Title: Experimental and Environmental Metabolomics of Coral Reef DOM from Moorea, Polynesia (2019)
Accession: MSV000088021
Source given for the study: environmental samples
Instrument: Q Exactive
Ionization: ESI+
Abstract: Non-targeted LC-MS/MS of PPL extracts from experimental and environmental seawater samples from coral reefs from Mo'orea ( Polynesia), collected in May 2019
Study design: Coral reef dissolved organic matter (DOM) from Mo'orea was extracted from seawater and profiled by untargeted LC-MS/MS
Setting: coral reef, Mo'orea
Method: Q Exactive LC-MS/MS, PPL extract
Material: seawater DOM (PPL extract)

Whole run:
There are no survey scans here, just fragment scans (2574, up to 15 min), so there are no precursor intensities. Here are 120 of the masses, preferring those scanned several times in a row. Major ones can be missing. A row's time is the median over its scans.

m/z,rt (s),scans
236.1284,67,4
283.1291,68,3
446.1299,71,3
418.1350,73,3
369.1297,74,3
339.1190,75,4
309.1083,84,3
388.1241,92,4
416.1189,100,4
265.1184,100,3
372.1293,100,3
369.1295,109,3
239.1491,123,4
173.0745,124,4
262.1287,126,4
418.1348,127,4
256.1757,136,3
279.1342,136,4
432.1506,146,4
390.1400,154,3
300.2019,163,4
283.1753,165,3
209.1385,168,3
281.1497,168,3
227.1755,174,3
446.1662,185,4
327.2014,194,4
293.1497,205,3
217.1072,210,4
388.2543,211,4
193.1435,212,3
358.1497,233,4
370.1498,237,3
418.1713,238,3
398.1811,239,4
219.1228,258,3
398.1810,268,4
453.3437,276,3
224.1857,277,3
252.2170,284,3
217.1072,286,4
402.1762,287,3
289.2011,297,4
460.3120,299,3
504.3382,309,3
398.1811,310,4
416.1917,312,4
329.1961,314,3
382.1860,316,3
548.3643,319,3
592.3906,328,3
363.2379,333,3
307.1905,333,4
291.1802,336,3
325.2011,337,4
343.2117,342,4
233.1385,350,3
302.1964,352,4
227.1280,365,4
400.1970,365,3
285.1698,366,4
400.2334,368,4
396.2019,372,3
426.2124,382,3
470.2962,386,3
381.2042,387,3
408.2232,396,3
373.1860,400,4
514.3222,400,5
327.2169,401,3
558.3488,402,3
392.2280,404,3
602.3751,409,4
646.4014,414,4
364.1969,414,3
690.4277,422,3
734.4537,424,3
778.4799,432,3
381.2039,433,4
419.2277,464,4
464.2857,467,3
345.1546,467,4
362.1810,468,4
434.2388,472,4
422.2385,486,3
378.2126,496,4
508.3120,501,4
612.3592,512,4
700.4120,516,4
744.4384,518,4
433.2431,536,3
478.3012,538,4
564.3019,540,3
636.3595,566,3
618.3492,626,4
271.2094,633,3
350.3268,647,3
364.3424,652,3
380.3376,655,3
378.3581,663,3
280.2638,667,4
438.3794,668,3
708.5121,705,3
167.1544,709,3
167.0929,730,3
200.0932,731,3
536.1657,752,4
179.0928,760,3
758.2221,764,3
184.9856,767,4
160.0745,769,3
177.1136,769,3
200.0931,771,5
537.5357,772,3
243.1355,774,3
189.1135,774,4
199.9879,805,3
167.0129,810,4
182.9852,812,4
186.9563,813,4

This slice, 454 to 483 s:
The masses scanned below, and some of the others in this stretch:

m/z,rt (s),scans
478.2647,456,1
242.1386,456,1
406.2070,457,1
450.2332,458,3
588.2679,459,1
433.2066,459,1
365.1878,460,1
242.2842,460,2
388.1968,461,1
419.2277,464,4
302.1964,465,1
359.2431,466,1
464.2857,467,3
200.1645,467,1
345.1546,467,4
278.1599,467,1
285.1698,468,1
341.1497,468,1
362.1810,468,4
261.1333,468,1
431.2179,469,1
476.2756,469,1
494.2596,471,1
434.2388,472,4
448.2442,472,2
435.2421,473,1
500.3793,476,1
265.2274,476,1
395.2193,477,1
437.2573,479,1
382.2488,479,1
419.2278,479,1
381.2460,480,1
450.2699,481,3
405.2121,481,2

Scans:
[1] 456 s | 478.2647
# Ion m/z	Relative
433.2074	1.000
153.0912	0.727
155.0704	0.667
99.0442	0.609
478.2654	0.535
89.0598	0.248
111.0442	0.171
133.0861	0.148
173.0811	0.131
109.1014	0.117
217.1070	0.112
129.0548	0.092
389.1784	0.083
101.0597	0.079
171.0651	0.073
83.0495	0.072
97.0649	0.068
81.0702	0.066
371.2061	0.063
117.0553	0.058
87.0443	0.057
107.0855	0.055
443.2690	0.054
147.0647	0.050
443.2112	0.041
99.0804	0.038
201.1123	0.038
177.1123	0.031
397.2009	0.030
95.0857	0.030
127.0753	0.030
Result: Likely formula C22H36O10 ([M+NH4]+, ion C22H40NO10+). This scan alone may not settle the call. (p = 0.78).
Annotated peaks:
m/z 81.0702 C6H9+
m/z 83.0495 C5H7O+
m/z 87.0443 C4H7O2+
m/z 89.0598 C4H9O2+
m/z 97.0649 C6H9O+
m/z 99.0442 C5H7O2+
m/z 101.0597 C5H9O2+
m/z 107.0855 C8H11+
m/z 109.1014 C8H13+
m/z 111.0442 C6H7O2+
m/z 117.0553 C5H9O3+
m/z 129.0548 C6H9O3+
m/z 133.0861 C6H13O3+
m/z 147.0647 C6H11O4+
m/z 153.0912 C9H13O2+
m/z 155.0704 C8H11O3+
m/z 171.0651 C8H11O4+
m/z 173.0811 C8H13O4+
m/z 217.1070 C10H17O5+
m/z 371.2061 C19H31O7+
m/z 433.2074 C20H33O10+ loss of C2H7N
m/z 478.2654 C22H40NO10+ (precursor)

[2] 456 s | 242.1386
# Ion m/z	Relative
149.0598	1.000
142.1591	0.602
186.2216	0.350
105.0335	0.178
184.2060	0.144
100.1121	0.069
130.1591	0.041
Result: Ion formula probably C12H20NO4+. (p = 0.81). Class: Benzene and substituted derivatives.
Annotated peaks:
m/z 105.0335 C7H5O+
m/z 149.0598 C9H9O2+

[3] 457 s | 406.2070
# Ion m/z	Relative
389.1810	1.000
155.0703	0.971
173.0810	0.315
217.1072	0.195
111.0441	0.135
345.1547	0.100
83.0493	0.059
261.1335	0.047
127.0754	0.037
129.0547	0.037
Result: [M+NH4]+ of C18H28O9; best candidate, uncertain: 1,4,7,14,17-pentaoxacyclotricosane-8,13,18,23-tetrone, O=C1CCCCC(=O)OCCOC(=O)CCCCC(=O)OCCOCCO1. (p = 0.64). Class: Carboxylic acids and derivatives.
Annotated peaks:
m/z 83.0493 C5H7O+
m/z 111.0441 C6H7O2+
m/z 155.0703 C8H11O3+
m/z 173.0810 C8H13O4+
m/z 217.1072 C10H17O5+
m/z 261.1335 C12H21O6+
m/z 345.1547 C16H25O8+ loss of C2H7NO
m/z 389.1810 C18H29O9+ loss of NH3
Candidates for C18H28O9 [M+NH4]+, with the chance of each:
1,4,7,14,17-pentaoxacyclotricosane-8,13,18,23-tetrone, O=C1CCCCC(=O)OCCOC(=O)CCCCC(=O)OCCOCCO1: 0.64
not listed: 0.36

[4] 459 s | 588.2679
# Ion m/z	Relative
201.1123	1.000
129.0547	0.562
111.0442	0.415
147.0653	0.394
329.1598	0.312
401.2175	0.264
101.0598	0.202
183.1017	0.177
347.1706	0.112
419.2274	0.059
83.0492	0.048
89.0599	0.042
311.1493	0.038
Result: Ion formula probably C24H46NO13S+. (p = 0.58).
Annotated peaks:
m/z 83.0492 C5H7O+
m/z 89.0599 C4H9O2+
m/z 101.0598 C5H9O2+
m/z 111.0442 C6H7O2+
m/z 129.0547 C6H9O3+
m/z 147.0653 C6H11O4+
m/z 183.1017 C10H15O3+
m/z 201.1123 C10H17O4+
m/z 329.1598 C16H25O7+
m/z 347.1706 C16H27O8+
m/z 401.2175 C20H33O8+
m/z 419.2274 C20H35O9+

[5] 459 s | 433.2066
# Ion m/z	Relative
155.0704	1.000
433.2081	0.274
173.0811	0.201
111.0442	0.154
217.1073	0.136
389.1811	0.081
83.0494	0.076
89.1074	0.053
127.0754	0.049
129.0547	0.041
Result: [M+H]+ of C20H32O10; best candidate, uncertain: 1,4,7,14,17,20-hexaoxacyclohexacosane-8,13,21,26-tetrone, O=C1CCCCC(=O)OCCOCCOC(=O)CCCCC(=O)OCCOCCO1. (p = 0.66). Class: Carboxylic acids and derivatives.
Annotated peaks:
m/z 83.0494 C5H7O+
m/z 111.0442 C6H7O2+
m/z 127.0754 C7H11O2+
m/z 129.0547 C6H9O3+
m/z 155.0704 C8H11O3+
m/z 173.0811 C8H13O4+
m/z 217.1073 C10H17O5+
m/z 389.1811 C18H29O9+ loss of C2H4O
m/z 433.2081 C20H33O10+ (precursor)
Candidates for C20H32O10 [M+H]+, with the chance of each:
1,4,7,14,17,20-hexaoxacyclohexacosane-8,13,21,26-tetrone, O=C1CCCCC(=O)OCCOCCOC(=O)CCCCC(=O)OCCOCCO1: 0.66
not listed: 0.34

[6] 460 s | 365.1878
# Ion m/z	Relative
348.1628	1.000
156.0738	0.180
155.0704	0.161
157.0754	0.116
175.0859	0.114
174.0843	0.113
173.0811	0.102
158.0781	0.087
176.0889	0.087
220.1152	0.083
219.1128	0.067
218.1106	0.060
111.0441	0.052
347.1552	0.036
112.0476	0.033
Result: By mass alone: 155.0704 C8H11O3+, 111.0441 C6H7O2+.

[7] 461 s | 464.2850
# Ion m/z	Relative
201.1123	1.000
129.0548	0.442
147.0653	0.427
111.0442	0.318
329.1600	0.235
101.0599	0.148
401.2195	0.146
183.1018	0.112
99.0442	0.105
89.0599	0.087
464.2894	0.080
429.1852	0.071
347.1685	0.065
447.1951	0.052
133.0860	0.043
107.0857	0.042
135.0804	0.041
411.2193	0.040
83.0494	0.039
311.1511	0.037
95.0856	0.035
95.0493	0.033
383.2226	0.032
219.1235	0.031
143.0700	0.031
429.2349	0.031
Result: Likely formula C22H38O9 ([M+NH4]+, ion C22H42NO9+). (p = 0.87).
Annotated peaks:
m/z 89.0599 C4H9O2+
m/z 99.0442 C5H7O2+
m/z 101.0599 C5H9O2+
m/z 107.0857 C8H11+
m/z 111.0442 C6H7O2+
m/z 129.0548 C6H9O3+
m/z 133.0860 C6H13O3+
m/z 135.0804 C9H11O+
m/z 147.0653 C6H11O4+
m/z 183.1018 C10H15O3+
m/z 201.1123 C10H17O4+
m/z 464.2894 C22H42NO9+ (precursor)

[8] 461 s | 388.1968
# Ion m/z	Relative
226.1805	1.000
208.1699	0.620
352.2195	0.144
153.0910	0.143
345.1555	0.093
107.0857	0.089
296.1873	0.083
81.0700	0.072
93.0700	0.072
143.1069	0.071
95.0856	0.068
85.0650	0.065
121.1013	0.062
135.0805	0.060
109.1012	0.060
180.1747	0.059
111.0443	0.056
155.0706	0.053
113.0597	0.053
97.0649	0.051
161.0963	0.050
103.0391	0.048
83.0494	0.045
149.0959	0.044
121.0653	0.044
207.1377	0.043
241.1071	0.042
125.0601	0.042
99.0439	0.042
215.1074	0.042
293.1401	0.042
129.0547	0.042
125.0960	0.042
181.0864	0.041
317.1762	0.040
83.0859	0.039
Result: Ion formula probably C18H30NO8+. (p = 0.75).
Annotated peaks:
m/z 81.0700 C6H9+
m/z 83.0494 C5H7O+
m/z 85.0650 C5H9O+
m/z 93.0700 C7H9+
m/z 95.0856 C7H11+
m/z 97.0649 C6H9O+
m/z 99.0439 C5H7O2+
m/z 103.0391 C4H7O3+
m/z 107.0857 C8H11+
m/z 109.1012 C8H13+
m/z 111.0443 C6H7O2+
m/z 113.0597 C6H9O2+
m/z 121.0653 C8H9O+
m/z 121.1013 C9H13+
m/z 125.0601 C7H9O2+
m/z 125.0960 C8H13O+
m/z 129.0547 C6H9O3+
m/z 135.0805 C9H11O+
m/z 143.1069 C8H15O2+
m/z 149.0959 C10H13O+
m/z 153.0910 C9H13O2+
m/z 155.0706 C8H11O3+
m/z 161.0963 C11H13O+
m/z 180.1747 C12H22N+
m/z 181.0864 C10H13O3+
m/z 207.1377 C13H19O2+
m/z 208.1699 C13H22NO+
m/z 226.1805 C13H24NO2+
m/z 241.1071 C12H17O5+
m/z 345.1555 C16H25O8+ loss of C2H5N

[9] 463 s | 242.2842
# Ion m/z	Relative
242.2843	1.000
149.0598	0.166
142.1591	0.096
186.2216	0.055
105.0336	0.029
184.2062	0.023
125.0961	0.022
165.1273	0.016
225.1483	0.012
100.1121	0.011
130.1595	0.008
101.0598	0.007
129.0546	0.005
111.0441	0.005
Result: The ion is C16H36N+.

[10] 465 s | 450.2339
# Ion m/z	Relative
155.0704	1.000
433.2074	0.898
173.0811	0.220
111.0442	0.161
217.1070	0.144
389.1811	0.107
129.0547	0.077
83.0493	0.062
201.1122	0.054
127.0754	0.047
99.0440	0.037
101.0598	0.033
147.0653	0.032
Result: Comes out with scan 5, and the two masses fit one molecule, C20H32O10, as [M+H]+ there and [M+NH4]+ here. [M+NH4]+ of C20H32O10; a weak lead is 1,4,7,14,17,20-hexaoxacyclohexacosane-8,13,21,26-tetrone, O=C1CCCCC(=O)OCCOCCOC(=O)CCCCC(=O)OCCOCCO1 or something close to it. (p = 0.52). Class: Carboxylic acids and derivatives.
Annotated peaks:
m/z 83.0493 C5H7O+
m/z 111.0442 C6H7O2+
m/z 127.0754 C7H11O2+
m/z 129.0547 C6H9O3+
m/z 155.0704 C8H11O3+
m/z 173.0811 C8H13O4+
m/z 201.1122 C10H17O4+
m/z 217.1070 C10H17O5+
m/z 389.1811 C18H29O9+ loss of C2H7NO
m/z 433.2074 C20H33O10+ loss of NH3
Candidates for C20H32O10 [M+NH4]+, with the chance of each:
1,4,7,14,17,20-hexaoxacyclohexacosane-8,13,21,26-tetrone, O=C1CCCCC(=O)OCCOCCOC(=O)CCCCC(=O)OCCOCCO1: 0.33
not listed: 0.67

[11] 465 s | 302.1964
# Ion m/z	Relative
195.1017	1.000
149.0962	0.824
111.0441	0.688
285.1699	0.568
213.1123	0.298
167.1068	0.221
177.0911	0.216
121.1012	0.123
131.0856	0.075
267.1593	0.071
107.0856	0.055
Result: Likely formula C15H24O5 ([M+NH4]+, ion C15H28NO5+). (p = 0.97).
Annotated peaks:
m/z 107.0856 C8H11+
m/z 111.0441 C6H7O2+
m/z 121.1012 C9H13+
m/z 131.0856 C10H11+
m/z 149.0962 C10H13O+
m/z 167.1068 C10H15O2+
m/z 213.1123 C11H17O4+ loss of C4H11NO
m/z 267.1593 C15H23O4+ loss of H2O + NH3
m/z 285.1699 C15H25O5+ loss of NH3

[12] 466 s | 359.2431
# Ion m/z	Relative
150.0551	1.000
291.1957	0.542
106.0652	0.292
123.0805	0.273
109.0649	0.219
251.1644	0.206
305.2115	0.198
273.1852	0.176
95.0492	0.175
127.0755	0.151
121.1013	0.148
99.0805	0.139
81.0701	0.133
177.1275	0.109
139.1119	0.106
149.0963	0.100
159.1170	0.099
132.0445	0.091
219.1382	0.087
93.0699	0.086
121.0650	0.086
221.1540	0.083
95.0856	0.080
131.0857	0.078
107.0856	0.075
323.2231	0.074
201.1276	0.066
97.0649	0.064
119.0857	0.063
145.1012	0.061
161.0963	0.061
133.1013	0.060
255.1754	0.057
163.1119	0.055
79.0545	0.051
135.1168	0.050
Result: Likely formula C19H34O6 ([M+H]+, ion C19H35O6+). (p = 0.94). Class: Fatty Acyls.
Annotated peaks:
m/z 79.0545 C6H7+
m/z 81.0701 C6H9+
m/z 93.0699 C7H9+
m/z 95.0492 C6H7O+
m/z 95.0856 C7H11+
m/z 97.0649 C6H9O+
m/z 99.0805 C6H11O+
m/z 107.0856 C8H11+
m/z 109.0649 C7H9O+
m/z 119.0857 C9H11+
m/z 121.0650 C8H9O+
m/z 121.1013 C9H13+
m/z 123.0805 C8H11O+
m/z 127.0755 C7H11O2+
m/z 131.0857 C10H11+
m/z 133.1013 C10H13+
m/z 135.1168 C10H15+
m/z 139.1119 C9H15O+
m/z 145.1012 C11H13+
m/z 149.0963 C10H13O+
m/z 159.1170 C12H15+
m/z 161.0963 C11H13O+
m/z 163.1119 C11H15O+
m/z 177.1275 C12H17O+
m/z 255.1754 C18H23O+
m/z 273.1852 C18H25O2+
m/z 291.1957 C18H27O3+
m/z 305.2115 C19H29O3+ loss of 3 H2O
m/z 323.2231 C19H31O4+ loss of 2 H2O

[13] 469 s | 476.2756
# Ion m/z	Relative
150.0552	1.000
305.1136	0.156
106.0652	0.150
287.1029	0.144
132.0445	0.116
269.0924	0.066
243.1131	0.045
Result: By mass alone: 106.0652 C7H8N+. Ranked ion formulas (unconfirmed): C25H38N3O6+ 0.42.

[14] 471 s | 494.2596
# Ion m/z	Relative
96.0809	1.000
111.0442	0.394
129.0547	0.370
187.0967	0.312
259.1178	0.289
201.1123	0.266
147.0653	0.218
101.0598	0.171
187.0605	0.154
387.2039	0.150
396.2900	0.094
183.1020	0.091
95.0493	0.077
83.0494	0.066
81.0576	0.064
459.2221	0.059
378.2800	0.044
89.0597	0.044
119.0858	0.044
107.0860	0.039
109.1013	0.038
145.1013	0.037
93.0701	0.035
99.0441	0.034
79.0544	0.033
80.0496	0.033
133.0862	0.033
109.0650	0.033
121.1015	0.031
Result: Ion formula probably C22H40NO11+. (p = 0.87).
Annotated peaks:
m/z 83.0494 C5H7O+
m/z 89.0597 C4H9O2+
m/z 95.0493 C6H7O+
m/z 101.0598 C5H9O2+
m/z 111.0442 C6H7O2+
m/z 119.0858 C9H11+
m/z 129.0547 C6H9O3+
m/z 147.0653 C6H11O4+
m/z 183.1020 C10H15O3+
m/z 187.0605 C8H11O5+
m/z 187.0967 C9H15O4+
m/z 201.1123 C10H17O4+
m/z 259.1178 C12H19O6+
m/z 459.2221 C22H35O10+ loss of H2O + NH3

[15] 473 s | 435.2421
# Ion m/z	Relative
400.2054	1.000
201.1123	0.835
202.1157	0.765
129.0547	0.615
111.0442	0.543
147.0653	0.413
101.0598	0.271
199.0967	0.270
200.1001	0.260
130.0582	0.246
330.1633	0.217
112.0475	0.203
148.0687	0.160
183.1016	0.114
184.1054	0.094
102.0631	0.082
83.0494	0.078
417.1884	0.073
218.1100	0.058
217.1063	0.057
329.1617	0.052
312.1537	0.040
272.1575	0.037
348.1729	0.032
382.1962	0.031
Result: Likely formula C20H32O9 ([M+NH4]+, ion C20H36NO9+). What was isolated is the M+1 isotope of that ion. (p = 0.86)

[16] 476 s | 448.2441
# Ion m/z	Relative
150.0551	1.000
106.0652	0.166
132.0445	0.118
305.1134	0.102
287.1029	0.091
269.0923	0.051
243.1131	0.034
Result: Ion formula probably C23H34N3O6+. (p = 0.62).
Annotated peaks:
m/z 106.0652 C7H8N+
m/z 132.0445 C8H6NO+
m/z 150.0551 C8H8NO2+
m/z 287.1029 C15H15N2O4+
m/z 305.1134 C15H17N2O5+
Candidates for C23H30N2O6 [M+NH4]+, with the chance of each:
O=C(Nc1ccc(Cc2ccc(NC(=O)OCCCCO)cc2)cc1)OCCCCO: 0.14
not listed: 0.86

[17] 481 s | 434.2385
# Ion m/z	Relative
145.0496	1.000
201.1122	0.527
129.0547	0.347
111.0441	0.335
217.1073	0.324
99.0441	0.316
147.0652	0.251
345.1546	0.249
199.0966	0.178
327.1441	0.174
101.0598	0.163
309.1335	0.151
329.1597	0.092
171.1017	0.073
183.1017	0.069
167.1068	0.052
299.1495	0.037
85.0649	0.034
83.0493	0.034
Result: Likely formula C20H32O9 ([M+NH4]+, ion C20H36NO9+). (p = 0.86).
Annotated peaks:
m/z 99.0441 C5H7O2+
m/z 101.0598 C5H9O2+
m/z 111.0441 C6H7O2+
m/z 129.0547 C6H9O3+
m/z 145.0496 C6H9O4+
m/z 147.0652 C6H11O4+
m/z 167.1068 C10H15O2+
m/z 171.1017 C9H15O3+
m/z 183.1017 C10H15O3+
m/z 199.0966 C10H15O4+
m/z 201.1122 C10H17O4+
m/z 217.1073 C10H17O5+
m/z 329.1597 C16H25O7+
m/z 345.1546 C16H25O8+ loss of C4H11NO

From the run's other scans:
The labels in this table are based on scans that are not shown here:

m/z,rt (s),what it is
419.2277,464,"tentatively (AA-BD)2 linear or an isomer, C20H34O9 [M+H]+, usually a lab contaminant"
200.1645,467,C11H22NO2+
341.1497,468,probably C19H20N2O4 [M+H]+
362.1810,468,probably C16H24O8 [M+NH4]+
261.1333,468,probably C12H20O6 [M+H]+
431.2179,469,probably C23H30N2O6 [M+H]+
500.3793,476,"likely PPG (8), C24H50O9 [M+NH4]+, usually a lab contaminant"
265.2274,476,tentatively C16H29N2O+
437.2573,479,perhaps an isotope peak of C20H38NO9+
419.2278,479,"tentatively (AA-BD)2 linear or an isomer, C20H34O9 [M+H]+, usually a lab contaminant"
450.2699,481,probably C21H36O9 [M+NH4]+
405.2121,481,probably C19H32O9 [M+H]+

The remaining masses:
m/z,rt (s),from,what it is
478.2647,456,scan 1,probably C22H36O10 [M+NH4]+
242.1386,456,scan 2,tentatively C12H20NO4+
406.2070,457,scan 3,"tentatively 1,4,7,14,17-pentaoxacyclotricosane-8,13,18,23-tetrone, C18H28O9 [M+NH4]+, usually a lab contaminant"
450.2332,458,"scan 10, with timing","probably [M+NH4]+ of the molecule that gives 433.2066 (C20H32O10), usually a lab contaminant"
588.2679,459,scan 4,tentatively C24H46NO13S+
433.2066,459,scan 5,"tentatively 1,4,7,14,17,20-hexaoxacyclohexacosane-8,13,21,26-tetrone, C20H32O10 [M+H]+, usually a lab contaminant"
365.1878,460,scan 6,unknown
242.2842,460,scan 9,probably C16H36N+
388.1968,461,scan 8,tentatively C18H30NO8+
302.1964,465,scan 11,probably C15H24O5 [M+NH4]+
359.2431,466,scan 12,probably C19H34O6 [M+H]+
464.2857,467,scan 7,probably C22H38O9 [M+NH4]+
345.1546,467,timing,probably [M+H]+ of the molecule that gives 362.1810 (C16H24O8)
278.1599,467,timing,probably [M+NH4]+ of the molecule that gives 261.1333 (C12H20O6)
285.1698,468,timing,probably [M+H]+ of the molecule that gives 302.1964 (C15H24O5)
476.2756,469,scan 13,unknown
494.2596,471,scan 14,tentatively C22H40NO11+
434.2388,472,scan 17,probably C20H32O9 [M+NH4]+
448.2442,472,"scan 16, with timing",probably [M+NH4]+ of the molecule that gives 431.2179 (C23H30N2O6)
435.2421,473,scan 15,perhaps an isotope peak of C20H36NO9+
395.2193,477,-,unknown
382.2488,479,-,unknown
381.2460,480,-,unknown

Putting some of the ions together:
- At 459 s, 2 masses probably come from one molecule, tentatively 1,4,7,14,17,20-hexaoxacyclohexacosane-8,13,21,26-tetrone (C20H32O10), usually a lab contaminant: 433.2066 [M+H]+ and 450.2332 [M+NH4]+.
- At 465 s, 2 masses probably come from one molecule, C15H24O5: 302.1964 [M+NH4]+ and 285.1698 [M+H]+.
- At 468 s, 2 masses probably come from one molecule, C16H24O8: 362.1810 [M+NH4]+ and 345.1546 [M+H]+.
- At 468 s, 2 masses probably come from one molecule, C12H20O6: 261.1333 [M+H]+ and 278.1599 [M+NH4]+.
- At 469 s, 2 masses probably come from one molecule, C23H30N2O6: 431.2179 [M+H]+ and 448.2442 [M+NH4]+.